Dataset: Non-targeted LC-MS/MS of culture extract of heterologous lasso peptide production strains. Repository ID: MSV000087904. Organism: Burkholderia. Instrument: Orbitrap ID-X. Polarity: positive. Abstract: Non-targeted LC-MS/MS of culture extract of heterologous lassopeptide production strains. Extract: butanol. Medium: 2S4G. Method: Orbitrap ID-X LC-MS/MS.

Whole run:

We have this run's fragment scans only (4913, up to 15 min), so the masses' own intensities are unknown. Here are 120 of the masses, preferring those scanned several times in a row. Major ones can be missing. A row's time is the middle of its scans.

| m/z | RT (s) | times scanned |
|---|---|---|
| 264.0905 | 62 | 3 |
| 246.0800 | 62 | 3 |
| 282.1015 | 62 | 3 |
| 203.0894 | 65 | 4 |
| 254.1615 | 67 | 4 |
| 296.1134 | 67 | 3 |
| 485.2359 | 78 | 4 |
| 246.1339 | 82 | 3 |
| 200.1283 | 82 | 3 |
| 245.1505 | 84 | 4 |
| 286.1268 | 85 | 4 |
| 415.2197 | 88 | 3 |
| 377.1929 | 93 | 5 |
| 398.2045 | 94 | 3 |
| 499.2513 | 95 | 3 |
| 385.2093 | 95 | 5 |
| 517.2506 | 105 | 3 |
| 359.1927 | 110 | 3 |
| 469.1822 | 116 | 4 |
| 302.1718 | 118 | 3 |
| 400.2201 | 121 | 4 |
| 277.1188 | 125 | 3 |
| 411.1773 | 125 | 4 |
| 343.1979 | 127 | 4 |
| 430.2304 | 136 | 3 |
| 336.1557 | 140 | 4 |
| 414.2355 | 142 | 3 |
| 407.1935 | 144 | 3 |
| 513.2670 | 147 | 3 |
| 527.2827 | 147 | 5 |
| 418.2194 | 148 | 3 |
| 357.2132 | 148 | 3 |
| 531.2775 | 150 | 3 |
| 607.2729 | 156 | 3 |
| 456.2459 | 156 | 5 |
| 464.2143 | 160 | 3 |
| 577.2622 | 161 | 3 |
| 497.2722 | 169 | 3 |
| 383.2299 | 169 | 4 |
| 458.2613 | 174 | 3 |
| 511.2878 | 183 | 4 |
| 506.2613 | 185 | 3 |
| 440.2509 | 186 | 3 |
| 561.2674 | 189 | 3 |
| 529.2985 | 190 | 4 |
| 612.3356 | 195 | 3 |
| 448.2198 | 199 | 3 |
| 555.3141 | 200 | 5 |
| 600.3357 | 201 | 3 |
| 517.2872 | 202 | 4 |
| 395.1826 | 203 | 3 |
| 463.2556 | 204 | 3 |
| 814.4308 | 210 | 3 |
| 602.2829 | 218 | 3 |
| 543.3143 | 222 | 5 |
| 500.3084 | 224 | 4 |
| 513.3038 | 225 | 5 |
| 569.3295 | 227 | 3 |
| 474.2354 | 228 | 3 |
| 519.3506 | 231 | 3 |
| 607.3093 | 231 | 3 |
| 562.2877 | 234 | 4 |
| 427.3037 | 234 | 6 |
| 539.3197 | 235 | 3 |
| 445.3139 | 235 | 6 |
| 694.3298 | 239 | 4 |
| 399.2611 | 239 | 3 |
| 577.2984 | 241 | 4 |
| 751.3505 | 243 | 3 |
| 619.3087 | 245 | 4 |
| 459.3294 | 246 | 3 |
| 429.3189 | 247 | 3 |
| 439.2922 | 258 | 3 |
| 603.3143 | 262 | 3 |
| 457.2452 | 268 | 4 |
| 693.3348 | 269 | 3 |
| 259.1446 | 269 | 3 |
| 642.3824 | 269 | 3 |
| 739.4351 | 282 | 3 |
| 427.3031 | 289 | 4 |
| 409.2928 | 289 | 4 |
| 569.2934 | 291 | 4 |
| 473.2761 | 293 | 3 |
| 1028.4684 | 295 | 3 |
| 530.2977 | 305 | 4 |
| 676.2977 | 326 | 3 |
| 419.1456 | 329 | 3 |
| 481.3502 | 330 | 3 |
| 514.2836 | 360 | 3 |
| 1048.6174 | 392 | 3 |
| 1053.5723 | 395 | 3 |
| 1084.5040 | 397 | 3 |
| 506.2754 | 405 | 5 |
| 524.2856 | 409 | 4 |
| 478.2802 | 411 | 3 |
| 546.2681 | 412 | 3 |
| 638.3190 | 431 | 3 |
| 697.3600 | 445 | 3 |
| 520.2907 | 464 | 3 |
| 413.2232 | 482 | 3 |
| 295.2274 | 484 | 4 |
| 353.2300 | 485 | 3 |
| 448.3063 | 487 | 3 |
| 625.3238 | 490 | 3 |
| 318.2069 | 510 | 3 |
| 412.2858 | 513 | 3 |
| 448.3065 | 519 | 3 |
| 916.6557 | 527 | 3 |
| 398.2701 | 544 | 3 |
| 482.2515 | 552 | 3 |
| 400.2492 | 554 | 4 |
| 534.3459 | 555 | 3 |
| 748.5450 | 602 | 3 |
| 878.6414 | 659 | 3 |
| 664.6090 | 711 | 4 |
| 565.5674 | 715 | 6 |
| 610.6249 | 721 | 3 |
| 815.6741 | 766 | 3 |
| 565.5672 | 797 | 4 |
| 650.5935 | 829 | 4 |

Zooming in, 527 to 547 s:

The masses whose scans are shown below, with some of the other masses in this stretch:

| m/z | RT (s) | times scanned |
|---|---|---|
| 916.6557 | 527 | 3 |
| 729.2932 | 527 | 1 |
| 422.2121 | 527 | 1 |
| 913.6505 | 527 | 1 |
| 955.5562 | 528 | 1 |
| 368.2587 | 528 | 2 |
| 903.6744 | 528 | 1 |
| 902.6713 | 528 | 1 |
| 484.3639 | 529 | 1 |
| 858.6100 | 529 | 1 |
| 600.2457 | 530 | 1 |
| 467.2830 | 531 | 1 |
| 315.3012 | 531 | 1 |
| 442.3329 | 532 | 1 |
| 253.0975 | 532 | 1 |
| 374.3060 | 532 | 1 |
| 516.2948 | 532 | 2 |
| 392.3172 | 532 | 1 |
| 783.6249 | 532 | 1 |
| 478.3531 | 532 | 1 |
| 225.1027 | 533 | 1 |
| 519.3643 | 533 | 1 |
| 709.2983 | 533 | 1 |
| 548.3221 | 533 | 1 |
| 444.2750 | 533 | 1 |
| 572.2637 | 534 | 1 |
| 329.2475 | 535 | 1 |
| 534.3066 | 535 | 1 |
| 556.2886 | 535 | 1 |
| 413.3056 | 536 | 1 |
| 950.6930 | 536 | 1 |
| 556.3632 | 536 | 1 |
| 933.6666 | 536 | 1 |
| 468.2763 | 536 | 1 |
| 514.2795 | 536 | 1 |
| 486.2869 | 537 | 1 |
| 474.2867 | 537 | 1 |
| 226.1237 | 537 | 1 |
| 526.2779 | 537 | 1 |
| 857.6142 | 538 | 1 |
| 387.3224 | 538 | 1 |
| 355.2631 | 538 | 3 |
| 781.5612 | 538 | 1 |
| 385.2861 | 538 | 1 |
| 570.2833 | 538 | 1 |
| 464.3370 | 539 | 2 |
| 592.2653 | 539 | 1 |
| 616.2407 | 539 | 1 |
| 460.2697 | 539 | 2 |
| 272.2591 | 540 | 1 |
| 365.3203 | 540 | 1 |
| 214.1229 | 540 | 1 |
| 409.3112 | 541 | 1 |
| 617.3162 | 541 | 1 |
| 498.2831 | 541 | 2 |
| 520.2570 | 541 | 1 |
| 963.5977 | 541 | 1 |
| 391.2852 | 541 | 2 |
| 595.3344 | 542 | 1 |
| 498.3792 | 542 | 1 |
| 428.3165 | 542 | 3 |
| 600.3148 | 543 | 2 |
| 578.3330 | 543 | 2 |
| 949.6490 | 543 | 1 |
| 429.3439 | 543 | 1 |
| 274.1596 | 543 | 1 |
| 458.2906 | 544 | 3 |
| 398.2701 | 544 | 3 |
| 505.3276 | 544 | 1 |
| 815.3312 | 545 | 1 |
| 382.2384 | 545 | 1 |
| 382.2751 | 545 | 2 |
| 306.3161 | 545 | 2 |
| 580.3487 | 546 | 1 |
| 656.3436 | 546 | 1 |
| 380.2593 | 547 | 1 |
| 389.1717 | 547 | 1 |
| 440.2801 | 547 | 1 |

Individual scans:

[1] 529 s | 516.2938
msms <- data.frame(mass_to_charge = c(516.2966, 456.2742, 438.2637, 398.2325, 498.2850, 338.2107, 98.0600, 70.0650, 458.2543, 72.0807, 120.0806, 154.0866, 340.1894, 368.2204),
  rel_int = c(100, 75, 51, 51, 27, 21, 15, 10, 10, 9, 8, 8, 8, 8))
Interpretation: By mass alone: 154.0866 C8H12NO2+, 120.0806 C8H10N+, 98.0600 C5H8NO+, 72.0807 C4H10N+, 70.0650 C4H8N+.

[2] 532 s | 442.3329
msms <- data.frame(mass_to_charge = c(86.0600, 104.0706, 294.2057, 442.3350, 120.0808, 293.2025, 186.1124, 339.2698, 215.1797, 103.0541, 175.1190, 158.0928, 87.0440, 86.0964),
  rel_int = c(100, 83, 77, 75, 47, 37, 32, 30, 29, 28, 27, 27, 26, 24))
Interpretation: Ion formula probably C28H44NO3+. (p = 0.63).
Peak assignments:
86.0600: C4H8NO+
86.0964: C5H12N+
87.0440: C4H7O2+
103.0541: C8H7+
104.0706: C4H10NO2+
120.0808: C8H10N+
186.1124: C9H16NO3+
215.1797: C16H23+
294.2057: C17H28NO3+
442.3350: precursor

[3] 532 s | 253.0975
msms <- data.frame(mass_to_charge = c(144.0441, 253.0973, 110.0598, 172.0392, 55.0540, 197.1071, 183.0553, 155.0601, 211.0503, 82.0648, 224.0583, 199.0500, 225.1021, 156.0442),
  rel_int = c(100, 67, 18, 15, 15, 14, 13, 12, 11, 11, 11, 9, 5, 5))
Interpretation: The ion is C15H13N2O2+. (p = 0.99).
Peak assignments:
55.0540: C4H7+
82.0648: C5H8N+
110.0598: C6H8NO+
144.0441: C9H6NO+
155.0601: C10H7N2+ (C5H6O2 lost)
156.0442: C10H6NO+ (C5H7NO lost)
172.0392: C10H6NO2+ (C5H7N lost)
183.0553: C11H7N2O+ (C4H6O lost)
197.1071: C13H13N2+ (C2O2 lost)
199.0500: C11H7N2O2+ (C4H6 lost)
211.0503: C12H7N2O2+ (C3H6 lost)
224.0583: C13H8N2O2+•
225.1021: C14H13N2O+ (CO lost)
253.0973: precursor

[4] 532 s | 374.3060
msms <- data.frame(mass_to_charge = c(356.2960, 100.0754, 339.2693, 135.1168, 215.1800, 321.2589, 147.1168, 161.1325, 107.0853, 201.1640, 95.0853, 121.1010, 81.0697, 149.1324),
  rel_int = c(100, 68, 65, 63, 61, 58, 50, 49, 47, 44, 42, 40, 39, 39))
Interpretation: Ion formula probably C24H40NO2+. (p = 0.70).
Peak assignments:
81.0697: C6H9+
95.0853: C7H11+
100.0754: C5H10NO+
107.0853: C8H11+
121.1010: C9H13+
135.1168: C10H15+
147.1168: C11H15+
149.1324: C11H17+
161.1325: C12H17+
201.1640: C15H21+
215.1800: C16H23+
321.2589: C24H33+ (2 H2O + NH3 lost)
339.2693: C24H35O+ (H2O + NH3 lost)
356.2960: C24H38NO+ (H2O lost)
Possible structures (probability):
CC(CCC(N)=O)C1CCC2C3CC=C4CC(O)CCC4(C)C3CCC12C as [M+H]+: 0.18
CC(CCC(N)=O)C1CCC2C3C(O)CC4CC(O)CCC4(C)C3CCC12C as [M+H-H2O]+: 0.05
CC(CCC(N)=O)C1CCC2C3CC(O)C4CC(O)CCC4(C)C3CCC12C as [M+H-H2O]+ (in silico): 0.04
not listed: 0.73

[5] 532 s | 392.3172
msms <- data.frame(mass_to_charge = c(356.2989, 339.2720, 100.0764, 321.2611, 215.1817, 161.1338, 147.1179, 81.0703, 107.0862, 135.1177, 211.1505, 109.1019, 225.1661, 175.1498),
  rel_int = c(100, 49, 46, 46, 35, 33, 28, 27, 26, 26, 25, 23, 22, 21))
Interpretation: By mass alone: 107.0862 C8H11+, 100.0764 C5H10NO+, 81.0703 C6H9+.

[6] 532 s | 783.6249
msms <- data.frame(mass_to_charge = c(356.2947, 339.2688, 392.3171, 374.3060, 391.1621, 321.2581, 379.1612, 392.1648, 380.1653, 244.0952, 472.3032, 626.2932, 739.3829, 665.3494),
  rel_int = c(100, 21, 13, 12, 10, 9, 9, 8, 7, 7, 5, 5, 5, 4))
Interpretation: Ion formula probably C48H83N2O6+. This ion alone may not settle the call. (p = 0.67).
Peak assignments:
321.2581: C24H33+
339.2688: C24H35O+
356.2947: C24H38NO+
374.3060: C24H40NO2+
392.3171: C24H42NO3+

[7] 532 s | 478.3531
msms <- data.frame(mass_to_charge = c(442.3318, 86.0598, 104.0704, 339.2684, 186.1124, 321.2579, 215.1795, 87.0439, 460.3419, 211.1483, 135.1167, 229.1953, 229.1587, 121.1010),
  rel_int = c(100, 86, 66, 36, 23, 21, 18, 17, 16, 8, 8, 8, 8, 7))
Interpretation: C28H48NO5+; most likely C28H47NO5 as [M+H]+. No structure assigned. (p = 0.94). Class: Steroids and steroid derivatives.
Peak assignments:
86.0598: C4H8NO+
87.0439: C4H7O2+
104.0704: C4H10NO2+
121.1010: C9H13+
135.1167: C10H15+
186.1124: C9H16NO3+
211.1483: C16H19+
215.1795: C16H23+
229.1587: C16H21O+
229.1953: C17H25+
442.3318: C28H44NO3+ (2 H2O lost)
460.3419: C28H46NO4+ (H2O lost)
Possible structures for C28H47NO5 [M+H]+ (probability):
CC(CCC(=O)NCCCC(=O)O)C1CCC2C3CCC4CC(O)CCC4(C)C3CC(O)C12C (in silico): 0.12
not listed: 0.88

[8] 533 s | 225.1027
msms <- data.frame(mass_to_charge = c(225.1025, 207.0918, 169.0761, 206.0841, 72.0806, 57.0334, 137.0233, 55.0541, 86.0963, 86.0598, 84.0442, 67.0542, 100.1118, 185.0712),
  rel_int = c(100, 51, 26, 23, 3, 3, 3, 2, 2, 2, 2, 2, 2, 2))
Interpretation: The ion is C14H13N2O+. (p = 1.00).
Peak assignments:
55.0541: C4H7+
57.0334: C3H5O+
67.0542: C5H7+
84.0442: C4H6NO+
86.0598: C4H8NO+
169.0761: C11H9N2+ (C3H4O lost)
206.0841: C14H10N2+•
207.0918: C14H11N2+ (H2O lost)
225.1025: precursor

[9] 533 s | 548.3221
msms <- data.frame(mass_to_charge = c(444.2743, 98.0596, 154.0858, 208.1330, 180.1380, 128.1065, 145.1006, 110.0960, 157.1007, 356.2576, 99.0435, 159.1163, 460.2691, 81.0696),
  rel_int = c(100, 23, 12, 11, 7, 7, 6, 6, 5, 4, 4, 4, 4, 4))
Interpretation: Ion formula probably C30H46NO8+. (p = 0.83).
Peak assignments:
98.0596: C5H8NO+
99.0435: C5H7O2+
110.0960: C7H12N+
128.1065: C7H14NO+
145.1006: C11H13+
154.0858: C8H12NO2+
157.1007: C12H13+
159.1163: C12H15+
180.1380: C11H18NO+
208.1330: C12H18NO2+
356.2576: C23H34NO2+
444.2743: C26H38NO5+

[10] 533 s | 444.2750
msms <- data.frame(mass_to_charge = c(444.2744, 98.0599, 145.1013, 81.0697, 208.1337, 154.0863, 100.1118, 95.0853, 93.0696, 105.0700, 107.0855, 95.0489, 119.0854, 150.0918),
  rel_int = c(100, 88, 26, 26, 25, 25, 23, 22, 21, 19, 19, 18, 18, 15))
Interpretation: The ion is C26H38NO5+. (p = 0.99).
Peak assignments:
81.0697: C6H9+
93.0696: C7H9+
95.0489: C6H7O+
95.0853: C7H11+
98.0599: C5H8NO+
100.1118: C6H14N+
105.0700: C8H9+
107.0855: C8H11+
119.0854: C9H11+
145.1013: C11H13+
150.0918: C9H12NO+
154.0863: C8H12NO2+
208.1337: C12H18NO2+
444.2744: precursor

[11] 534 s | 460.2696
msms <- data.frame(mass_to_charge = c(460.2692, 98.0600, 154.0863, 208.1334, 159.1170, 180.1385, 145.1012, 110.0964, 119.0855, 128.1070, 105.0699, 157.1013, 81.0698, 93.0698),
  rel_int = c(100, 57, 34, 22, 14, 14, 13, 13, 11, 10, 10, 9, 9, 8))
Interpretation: The ion is C26H38NO6+. May be an in-source fragment. (p = 1.00).
Peak assignments:
81.0698: C6H9+
93.0698: C7H9+
98.0600: C5H8NO+
105.0699: C8H9+
110.0964: C7H12N+
119.0855: C9H11+
128.1070: C7H14NO+
145.1012: C11H13+
154.0863: C8H12NO2+
157.1013: C12H13+
159.1170: C12H15+
180.1385: C11H18NO+
208.1334: C12H18NO2+
460.2692: precursor

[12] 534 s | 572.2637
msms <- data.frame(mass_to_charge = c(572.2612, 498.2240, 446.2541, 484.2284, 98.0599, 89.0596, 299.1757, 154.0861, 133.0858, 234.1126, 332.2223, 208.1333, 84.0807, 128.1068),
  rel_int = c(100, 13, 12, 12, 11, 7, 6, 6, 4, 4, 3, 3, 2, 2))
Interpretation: By mass alone: 154.0861 C8H12NO2+, 133.0858 C6H13O3+, 128.1068 C7H14NO+, 98.0599 C5H8NO+, 89.0596 C4H9O2+, 84.0807 C5H10N+. Often a marker: 133.0858 (polyethylene glycol unit), 89.0596 (polyethylene glycol unit), 84.0807 (lysine or pipecolate immonium); isomers are possible.

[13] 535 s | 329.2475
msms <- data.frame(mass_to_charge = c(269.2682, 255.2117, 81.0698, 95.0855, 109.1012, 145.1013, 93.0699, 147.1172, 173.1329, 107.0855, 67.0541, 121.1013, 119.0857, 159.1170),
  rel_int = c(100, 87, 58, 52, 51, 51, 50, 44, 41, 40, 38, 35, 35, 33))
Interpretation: Ion formula probably C22H33O2+. (p = 0.86).
Peak assignments:
67.0541: C5H7+
81.0698: C6H9+
93.0699: C7H9+
95.0855: C7H11+
107.0855: C8H11+
109.1012: C8H13+
119.0857: C9H11+
121.1013: C9H13+
145.1013: C11H13+
147.1172: C11H15+
159.1170: C12H15+
173.1329: C13H17+
255.2117: C19H27+ (C3H6O2 lost)

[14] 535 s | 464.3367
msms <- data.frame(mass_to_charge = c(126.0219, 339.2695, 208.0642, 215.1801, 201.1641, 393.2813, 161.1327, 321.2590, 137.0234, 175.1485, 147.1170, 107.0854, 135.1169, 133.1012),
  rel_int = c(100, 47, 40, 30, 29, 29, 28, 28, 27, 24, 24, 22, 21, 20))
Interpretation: Ion formula probably C27H46NO5+. (p = 0.50).
Peak assignments:
107.0854: C8H11+
133.1012: C10H13+
135.1169: C10H15+
137.0234: C7H5O3+
147.1170: C11H15+
161.1327: C12H17+
175.1485: C13H19+
201.1641: C15H21+
215.1801: C16H23+
321.2590: C24H33+
339.2695: C24H35O+

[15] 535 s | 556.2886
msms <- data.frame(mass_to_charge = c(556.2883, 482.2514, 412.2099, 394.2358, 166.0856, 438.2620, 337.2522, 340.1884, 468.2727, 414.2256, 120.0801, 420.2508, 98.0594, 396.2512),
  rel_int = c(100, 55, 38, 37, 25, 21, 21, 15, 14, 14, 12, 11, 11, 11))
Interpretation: C29H43NNaO8+; most likely C29H43NO8 as [M+Na]+. No structure assigned. (p = 0.97).
Peak assignments:
98.0594: C5H8NO+
120.0801: C8H10N+
166.0856: C9H12NO2+
337.2522: C24H33O+
340.1884: C19H27NNaO3+
394.2358: C23H33NNaO3+
396.2512: C23H35NNaO3+
412.2099: C22H31NNaO5+
414.2256: C22H33NNaO5+
420.2508: C25H35NNaO3+
438.2620: C25H37NNaO4+
468.2727: C26H39NNaO5+ (C3H4O3 lost)
482.2514: C26H37NNaO6+ (C3H6O2 lost)
556.2883: precursor

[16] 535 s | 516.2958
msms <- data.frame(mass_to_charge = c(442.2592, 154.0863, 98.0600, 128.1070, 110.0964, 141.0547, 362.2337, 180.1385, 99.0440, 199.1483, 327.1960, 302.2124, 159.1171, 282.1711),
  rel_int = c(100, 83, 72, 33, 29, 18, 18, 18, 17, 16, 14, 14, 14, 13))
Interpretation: The ion is C29H42NO7+. (p = 0.98).
Peak assignments:
98.0600: C5H8NO+
99.0440: C5H7O2+
110.0964: C7H12N+
128.1070: C7H14NO+
141.0547: C7H9O3+
154.0863: C8H12NO2+
159.1171: C12H15+
180.1385: C11H18NO+
199.1483: C15H19+
282.1711: C15H24NO4+
302.2124: C19H28NO2+
327.1960: C21H27O3+
362.2337: C21H32NO4+
442.2592: C26H36NO5+ (C3H6O2 lost)

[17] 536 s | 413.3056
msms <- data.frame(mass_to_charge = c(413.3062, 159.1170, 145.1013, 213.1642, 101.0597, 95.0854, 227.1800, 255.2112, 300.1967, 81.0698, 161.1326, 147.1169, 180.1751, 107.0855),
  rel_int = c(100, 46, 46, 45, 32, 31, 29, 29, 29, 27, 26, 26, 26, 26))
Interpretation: The ion is C27H41O3+. (p = 1.00). Class: Steroids and steroid derivatives.
Peak assignments:
81.0698: C6H9+
95.0854: C7H11+
101.0597: C5H9O2+
107.0855: C8H11+
145.1013: C11H13+
147.1169: C11H15+
159.1170: C12H15+
161.1326: C12H17+
213.1642: C16H21+
227.1800: C17H23+
255.2112: C19H27+
413.3062: precursor

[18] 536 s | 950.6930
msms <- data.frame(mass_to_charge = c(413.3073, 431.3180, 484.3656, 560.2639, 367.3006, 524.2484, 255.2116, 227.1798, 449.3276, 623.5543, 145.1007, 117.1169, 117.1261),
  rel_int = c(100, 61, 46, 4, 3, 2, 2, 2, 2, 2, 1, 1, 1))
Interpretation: Tentatively CC(CCCC(CO)C(=O)O)C1CCC2C3C(O)CC4CC(O)CCC4(C)C3CC(O)C12C or a related isomer (C27H46O6, [2M+NH4]+). This ion alone may not settle the call. (p = 0.66).
Peak assignments:
413.3073: C30H39N+•
431.3180: C30H41NO+•

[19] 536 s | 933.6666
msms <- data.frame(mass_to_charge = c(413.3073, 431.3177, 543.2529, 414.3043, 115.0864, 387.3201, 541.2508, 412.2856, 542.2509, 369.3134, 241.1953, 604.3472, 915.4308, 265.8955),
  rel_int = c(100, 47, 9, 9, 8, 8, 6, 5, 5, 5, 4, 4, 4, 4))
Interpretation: Comes out with scan 18, and the two masses fit one molecule, C27H46O6, as [2M+NH4]+ there and [2M+H]+ here. The ion is then C54H93O12+.

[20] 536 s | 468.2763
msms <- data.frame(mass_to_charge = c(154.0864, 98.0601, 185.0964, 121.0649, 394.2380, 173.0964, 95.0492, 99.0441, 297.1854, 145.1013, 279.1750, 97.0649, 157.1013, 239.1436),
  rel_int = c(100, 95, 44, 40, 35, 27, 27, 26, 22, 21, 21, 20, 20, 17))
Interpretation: Tentative formulas, best first: C28H38NO5+ 0.32. By mass alone: 157.1013 C12H13+, 154.0864 C8H12NO2+, 145.1013 C11H13+, 121.0649 C8H9O+, 99.0441 C5H7O2+, 98.0601 C5H8NO+, 97.0649 C6H9O+, 95.0492 C6H7O+.

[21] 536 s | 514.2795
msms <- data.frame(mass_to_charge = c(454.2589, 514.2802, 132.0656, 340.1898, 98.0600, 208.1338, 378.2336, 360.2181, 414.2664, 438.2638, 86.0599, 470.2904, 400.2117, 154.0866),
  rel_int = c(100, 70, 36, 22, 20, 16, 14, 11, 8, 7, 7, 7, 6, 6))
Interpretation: C27H41NNaO7+; most likely C27H41NO7 as [M+Na]+. No structure assigned. (p = 1.00).
Peak assignments:
86.0599: C4H8NO+
98.0600: C5H8NO+
132.0656: C5H10NO3+
154.0866: C8H12NO2+
208.1338: C12H18NO2+
360.2181: C21H30NO4+
400.2117: C23H30NO5+
438.2638: C27H36NO4+
454.2589: C27H36NO5+
514.2802: precursor

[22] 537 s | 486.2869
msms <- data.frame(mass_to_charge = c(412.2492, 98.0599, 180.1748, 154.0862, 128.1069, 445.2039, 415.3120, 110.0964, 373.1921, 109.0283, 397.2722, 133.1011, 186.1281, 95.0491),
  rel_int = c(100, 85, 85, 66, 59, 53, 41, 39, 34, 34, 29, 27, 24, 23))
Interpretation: Ion formula probably C28H40NO6+. (p = 0.65).
Peak assignments:
95.0491: C6H7O+
98.0599: C5H8NO+
109.0283: C6H5O2+
110.0964: C7H12N+
128.1069: C7H14NO+
133.1011: C10H13+
154.0862: C8H12NO2+
180.1748: C12H22N+
186.1281: C13H16N+
412.2492: C25H34NO4+ (C3H6O2 lost)
Possible structures for C28H41NO7 [M+H-H2O]+ (probability):
CC(=O)OC(C)C=CC(=O)NC1CC(C)C(CC=C(C)C=CC2OC3(CC3)CC3(CO3)C2O)OC1C: 0.21
not listed: 0.79

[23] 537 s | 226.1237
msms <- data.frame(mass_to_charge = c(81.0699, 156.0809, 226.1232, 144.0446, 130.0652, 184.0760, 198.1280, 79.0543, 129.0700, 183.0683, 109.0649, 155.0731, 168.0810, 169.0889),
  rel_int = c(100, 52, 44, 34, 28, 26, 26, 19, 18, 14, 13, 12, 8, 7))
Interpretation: C15H16NO+; most likely C15H15NO as [M+H]+. No structure assigned. (p = 0.84). Class: Indoles and derivatives.
Peak assignments:
79.0543: C6H7+
81.0699: C6H9+
109.0649: C7H9O+
129.0700: C10H9+ (C5H7NO lost)
130.0652: C9H8N+ (C6H8O lost)
144.0446: C9H6NO+ (C6H10 lost)
155.0731: C11H9N+•
156.0809: C11H10N+ (C4H6O lost)
168.0810: C12H10N+ (C3H6O lost)
183.0683: C12H9NO+•
184.0760: C12H10NO+ (C3H6 lost)
198.1280: C14H16N+ (CO lost)
226.1232: precursor

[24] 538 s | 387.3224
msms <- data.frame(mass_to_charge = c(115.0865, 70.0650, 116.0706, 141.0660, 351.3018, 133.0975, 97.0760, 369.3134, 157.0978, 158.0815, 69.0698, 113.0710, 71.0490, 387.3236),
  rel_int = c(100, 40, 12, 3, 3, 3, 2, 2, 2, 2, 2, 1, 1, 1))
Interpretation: Tentative: 3-hydroxyhexadecanoyl ornithine (C21H42N2O4, [M+H]+), CCCCCCCCCCCCCC(O)CC(=O)NC(CCCN)C(=O)O, or a close isomer. Chain isomers are possible.
Peak assignments:
69.0698: C5H9+
70.0650: C4H8N+
113.0710: C5H9N2O+
115.0865: C5H11N2O+
116.0706: C5H10NO2+
133.0975: C5H13N2O2+
351.3018: C21H39N2O2+ (2 H2O lost)
387.3236: precursor

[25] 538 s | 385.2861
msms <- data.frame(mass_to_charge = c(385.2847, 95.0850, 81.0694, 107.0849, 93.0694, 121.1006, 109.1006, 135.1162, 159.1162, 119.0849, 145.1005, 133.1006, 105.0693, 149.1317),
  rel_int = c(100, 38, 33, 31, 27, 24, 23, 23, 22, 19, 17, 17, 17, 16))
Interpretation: Tentative formulas, best first: C24H37N2O2+ 0.22. By mass alone: 133.1006 C10H13+, 121.1006 C9H13+, 119.0849 C9H11+, 109.1006 C8H13+, 107.0849 C8H11+, 105.0693 C8H9+, 95.0850 C7H11+, 93.0694 C7H9+, 81.0694 C6H9+.

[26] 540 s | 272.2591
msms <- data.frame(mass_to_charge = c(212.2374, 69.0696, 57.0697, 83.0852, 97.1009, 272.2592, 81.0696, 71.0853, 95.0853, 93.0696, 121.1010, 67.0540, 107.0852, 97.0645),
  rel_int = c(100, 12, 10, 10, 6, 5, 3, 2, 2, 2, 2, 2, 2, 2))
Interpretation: C16H34NO2+; most likely C16H33NO2 as [M+H]+. No structure assigned. (p = 0.94).
Peak assignments:
57.0697: C4H9+
69.0696: C5H9+
83.0852: C6H11+
97.1009: C7H13+
212.2374: C14H30N+ (C2H4O2 lost)
272.2592: precursor

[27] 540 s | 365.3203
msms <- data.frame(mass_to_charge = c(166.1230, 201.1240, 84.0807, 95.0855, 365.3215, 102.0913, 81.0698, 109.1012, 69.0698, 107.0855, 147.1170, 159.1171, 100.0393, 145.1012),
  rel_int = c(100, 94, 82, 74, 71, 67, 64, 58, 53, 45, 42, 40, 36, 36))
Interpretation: By mass alone: 159.1171 C12H15+, 147.1170 C11H15+, 145.1012 C11H13+, 109.1012 C8H13+, 107.0855 C8H11+, 102.0913 C5H12NO+, 100.0393 C4H6NO2+, 95.0855 C7H11+, 84.0807 C5H10N+, 81.0698 C6H9+, 69.0698 C5H9+. Often a marker: 84.0807 (lysine or pipecolate immonium); isomers are possible.

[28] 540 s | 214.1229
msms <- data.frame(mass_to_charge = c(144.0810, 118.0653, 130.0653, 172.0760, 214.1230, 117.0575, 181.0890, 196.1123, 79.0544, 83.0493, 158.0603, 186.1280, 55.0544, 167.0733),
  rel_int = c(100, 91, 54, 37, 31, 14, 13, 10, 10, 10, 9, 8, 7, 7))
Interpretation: The ion is C14H16NO+. (p = 1.00).
Peak assignments:
55.0544: C4H7+
79.0544: C6H7+
83.0493: C5H7O+
117.0575: C8H7N+•
118.0653: C8H8N+ (C6H8O lost)
130.0653: C9H8N+ (C5H8O lost)
144.0810: C10H10N+ (C4H6O lost)
158.0603: C10H8NO+ (C4H8 lost)
172.0760: C11H10NO+ (C3H6 lost)
181.0890: C13H11N+•
186.1280: C13H16N+ (CO lost)
196.1123: C14H14N+ (H2O lost)
214.1230: precursor

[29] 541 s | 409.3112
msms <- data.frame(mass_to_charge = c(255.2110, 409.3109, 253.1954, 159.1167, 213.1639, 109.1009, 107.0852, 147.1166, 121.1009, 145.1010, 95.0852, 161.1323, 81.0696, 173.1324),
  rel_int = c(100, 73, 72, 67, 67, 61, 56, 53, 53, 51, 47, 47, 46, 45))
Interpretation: The ion is C28H41O2+. (p = 0.99).
Peak assignments:
81.0696: C6H9+
95.0852: C7H11+
107.0852: C8H11+
109.1009: C8H13+
121.1009: C9H13+
145.1010: C11H13+
147.1166: C11H15+
159.1167: C12H15+
161.1323: C12H17+
173.1324: C13H17+
213.1639: C16H21+
253.1954: C19H25+
255.2110: C19H27+
409.3109: precursor

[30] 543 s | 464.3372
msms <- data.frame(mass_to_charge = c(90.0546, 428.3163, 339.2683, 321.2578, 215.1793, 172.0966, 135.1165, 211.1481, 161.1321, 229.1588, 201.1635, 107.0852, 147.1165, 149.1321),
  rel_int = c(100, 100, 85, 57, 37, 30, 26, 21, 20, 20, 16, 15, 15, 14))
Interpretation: Ala-DCA, C27H45NO5, [M+H]+, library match (level 2). SMILES CC(NC(=O)CCC(C)C1CCC2C3CCC4CC(O)CCC4(C)C3CC(O)C12C)C(=O)O Alternative with the same formula: Alanine conjugated chenodeoxycholic acid (CC(NC(=O)CCC(C)C1CCC2C3C(O)CC4CC(O)CCC4(C)C3CCC12C)C(=O)O).
Peak assignments:
90.0546: C3H8NO2+
107.0852: C8H11+
135.1165: C10H15+
147.1165: C11H15+
149.1321: C11H17+
161.1321: C12H17+
172.0966: C8H14NO3+
201.1635: C15H21+
211.1481: C16H19+
215.1793: C16H23+
229.1588: C16H21O+
321.2578: C24H33+
339.2683: C24H35O+
428.3163: C27H42NO3+ (2 H2O lost)

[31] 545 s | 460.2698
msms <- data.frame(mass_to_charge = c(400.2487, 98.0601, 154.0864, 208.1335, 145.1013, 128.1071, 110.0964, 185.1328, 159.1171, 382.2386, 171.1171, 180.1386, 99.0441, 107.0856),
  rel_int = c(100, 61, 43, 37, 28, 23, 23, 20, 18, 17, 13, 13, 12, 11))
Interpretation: The ion is C26H38NO6+. (p = 1.00).
Peak assignments:
98.0601: C5H8NO+
99.0441: C5H7O2+
107.0856: C8H11+
110.0964: C7H12N+
128.1071: C7H14NO+
145.1013: C11H13+
154.0864: C8H12NO2+
159.1171: C12H15+
171.1171: C13H15+
180.1386: C11H18NO+
185.1328: C14H17+
208.1335: C12H18NO2+
382.2386: C24H32NO3+ (C2H6O3 lost)
400.2487: C24H34NO4+ (C2H4O2 lost)

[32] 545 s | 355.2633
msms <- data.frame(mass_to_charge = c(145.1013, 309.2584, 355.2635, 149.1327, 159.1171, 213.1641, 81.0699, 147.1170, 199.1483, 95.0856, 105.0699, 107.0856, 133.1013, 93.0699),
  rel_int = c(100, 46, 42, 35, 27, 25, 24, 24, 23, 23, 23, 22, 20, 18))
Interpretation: The ion is C24H35O2+. May be an in-source fragment. (p = 1.00).
Peak assignments:
81.0699: C6H9+
93.0699: C7H9+
95.0856: C7H11+
105.0699: C8H9+
107.0856: C8H11+
133.1013: C10H13+
145.1013: C11H13+
147.1170: C11H15+
149.1327: C11H17+
159.1171: C12H15+
199.1483: C15H19+
213.1641: C16H21+
309.2584: C23H33+ (CH2O2 lost)
355.2635: precursor

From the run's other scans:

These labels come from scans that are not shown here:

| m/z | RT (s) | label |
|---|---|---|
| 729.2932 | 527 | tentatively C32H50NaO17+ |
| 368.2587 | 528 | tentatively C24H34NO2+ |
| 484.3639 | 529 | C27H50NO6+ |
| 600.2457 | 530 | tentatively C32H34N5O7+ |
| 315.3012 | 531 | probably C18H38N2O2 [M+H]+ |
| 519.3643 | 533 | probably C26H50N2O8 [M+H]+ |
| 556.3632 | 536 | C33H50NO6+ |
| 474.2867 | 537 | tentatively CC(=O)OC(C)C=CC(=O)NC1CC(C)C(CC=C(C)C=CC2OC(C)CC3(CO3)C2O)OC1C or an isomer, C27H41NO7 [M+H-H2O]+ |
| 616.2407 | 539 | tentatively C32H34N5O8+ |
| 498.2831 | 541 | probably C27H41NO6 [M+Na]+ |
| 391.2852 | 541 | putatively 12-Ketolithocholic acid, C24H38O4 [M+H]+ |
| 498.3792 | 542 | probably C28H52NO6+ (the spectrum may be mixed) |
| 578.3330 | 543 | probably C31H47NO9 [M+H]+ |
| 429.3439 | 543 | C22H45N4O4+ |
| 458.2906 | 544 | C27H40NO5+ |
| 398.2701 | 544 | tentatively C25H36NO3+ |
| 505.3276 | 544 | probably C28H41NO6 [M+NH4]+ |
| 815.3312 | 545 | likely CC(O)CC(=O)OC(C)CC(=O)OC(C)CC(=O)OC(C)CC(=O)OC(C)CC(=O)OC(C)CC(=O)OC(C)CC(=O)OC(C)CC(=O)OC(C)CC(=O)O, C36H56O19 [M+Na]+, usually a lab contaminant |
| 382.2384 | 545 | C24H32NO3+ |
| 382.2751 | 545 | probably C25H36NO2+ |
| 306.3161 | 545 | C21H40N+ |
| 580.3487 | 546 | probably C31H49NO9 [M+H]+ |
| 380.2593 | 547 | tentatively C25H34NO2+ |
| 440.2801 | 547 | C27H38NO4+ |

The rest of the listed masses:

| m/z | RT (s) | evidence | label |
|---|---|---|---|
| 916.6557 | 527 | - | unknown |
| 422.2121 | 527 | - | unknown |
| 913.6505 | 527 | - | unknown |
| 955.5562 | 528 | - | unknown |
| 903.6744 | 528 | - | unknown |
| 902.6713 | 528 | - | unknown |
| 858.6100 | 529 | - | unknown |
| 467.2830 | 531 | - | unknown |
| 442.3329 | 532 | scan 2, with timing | probably [M+H-2H2O]+ of the molecule that gives 478.3531 (C28H47NO5) |
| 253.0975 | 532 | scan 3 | C15H13N2O2+ |
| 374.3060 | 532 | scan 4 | tentatively C24H40NO2+ |
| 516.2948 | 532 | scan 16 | C29H42NO7+ |
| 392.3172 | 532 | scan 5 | unknown |
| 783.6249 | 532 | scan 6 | tentatively C48H83N2O6+ |
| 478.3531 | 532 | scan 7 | probably C28H47NO5 [M+H]+ |
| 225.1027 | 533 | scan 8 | C14H13N2O+ |
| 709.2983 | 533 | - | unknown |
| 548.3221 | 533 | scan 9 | tentatively C30H46NO8+ |
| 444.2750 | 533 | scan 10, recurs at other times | C26H38NO5+ (perhaps background, or a peak's tail) |
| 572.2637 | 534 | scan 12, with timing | probably [M+K]+ of the molecule that gives 556.2886 (C29H43NO8) |
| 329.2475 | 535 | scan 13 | tentatively C22H33O2+ |
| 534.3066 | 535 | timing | probably [M+H]+ of the molecule that gives 556.2886 (C29H43NO8) |
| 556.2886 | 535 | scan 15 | probably C29H43NO8 [M+Na]+ |
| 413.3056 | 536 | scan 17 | C27H41O3+ |
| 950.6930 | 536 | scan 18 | tentatively CC(CCCC(CO)C(=O)O)C1CCC2C3C(O)CC4CC(O)CCC4(C)C3CC(O)C12C or an isomer, C27H46O6 [2M+NH4]+ |
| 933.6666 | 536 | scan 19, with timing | probably [2M+H]+ of the molecule that gives 950.6930 (C27H46O6) |
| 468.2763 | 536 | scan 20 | unknown |
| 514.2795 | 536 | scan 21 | probably C27H41NO7 [M+Na]+ |
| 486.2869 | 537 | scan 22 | tentatively C28H40NO6+ |
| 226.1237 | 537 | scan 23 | probably C15H15NO [M+H]+ |
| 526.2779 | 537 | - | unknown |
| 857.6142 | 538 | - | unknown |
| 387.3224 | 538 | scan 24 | tentatively 3-hydroxyhexadecanoyl ornithine or an isomer, C21H42N2O4 [M+H]+ |
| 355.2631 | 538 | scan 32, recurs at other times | C24H35O2+ (perhaps background, or a peak's tail) |
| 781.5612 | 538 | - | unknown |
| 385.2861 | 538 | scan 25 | unknown |
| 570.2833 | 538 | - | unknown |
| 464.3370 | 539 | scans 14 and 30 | putatively Ala-DCA or an isomer, C27H45NO5 [M+H]+ |
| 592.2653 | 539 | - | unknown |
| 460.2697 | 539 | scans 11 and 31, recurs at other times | C26H38NO6+ (perhaps background, or a peak's tail) |
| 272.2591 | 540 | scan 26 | probably C16H33NO2 [M+H]+ |
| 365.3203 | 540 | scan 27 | unknown |
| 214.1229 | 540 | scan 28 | C14H16NO+ |
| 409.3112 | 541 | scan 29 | C28H41O2+ |
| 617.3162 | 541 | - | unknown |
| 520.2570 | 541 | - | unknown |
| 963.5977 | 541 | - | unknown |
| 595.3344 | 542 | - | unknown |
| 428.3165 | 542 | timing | probably [M+H-2H2O]+ of the molecule that gives 464.3370 (putatively Ala-DCA or an isomer) |
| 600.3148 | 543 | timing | probably [M+Na]+ of the molecule that gives 578.3330 (C31H47NO9) |
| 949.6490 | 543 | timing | probably [2M+Na]+ of the molecule that gives 464.3370 (putatively Ala-DCA or an isomer) |
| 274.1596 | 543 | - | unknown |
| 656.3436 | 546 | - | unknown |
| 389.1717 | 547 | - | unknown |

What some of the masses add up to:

- At 532 s, 2 masses probably come from one molecule, C28H47NO5: 478.3531 [M+H]+ and 442.3329 [M+H-2H2O]+.
- At 535 s, 3 masses probably come from one molecule, C29H43NO8: 556.2886 [M+Na]+, 534.3066 [M+H]+ and 572.2637 [M+K]+.
- At 536 s, 2 masses probably come from one molecule, tentatively CC(CCCC(CO)C(=O)O)C1CCC2C3C(O)CC4CC(O)CCC4(C)C3CC(O)C12C or an isomer (C27H46O6): 950.6930 [2M+NH4]+ and 933.6666 [2M+H]+.
- At 539 s, 3 masses probably come from one molecule, putatively Ala-DCA or an isomer (C27H45NO5): 464.3370 [M+H]+, 428.3165 [M+H-2H2O]+ and 949.6490 [2M+Na]+.
- At 543 s, 2 masses probably come from one molecule, C31H47NO9: 578.3330 [M+H]+ and 600.3148 [M+Na]+.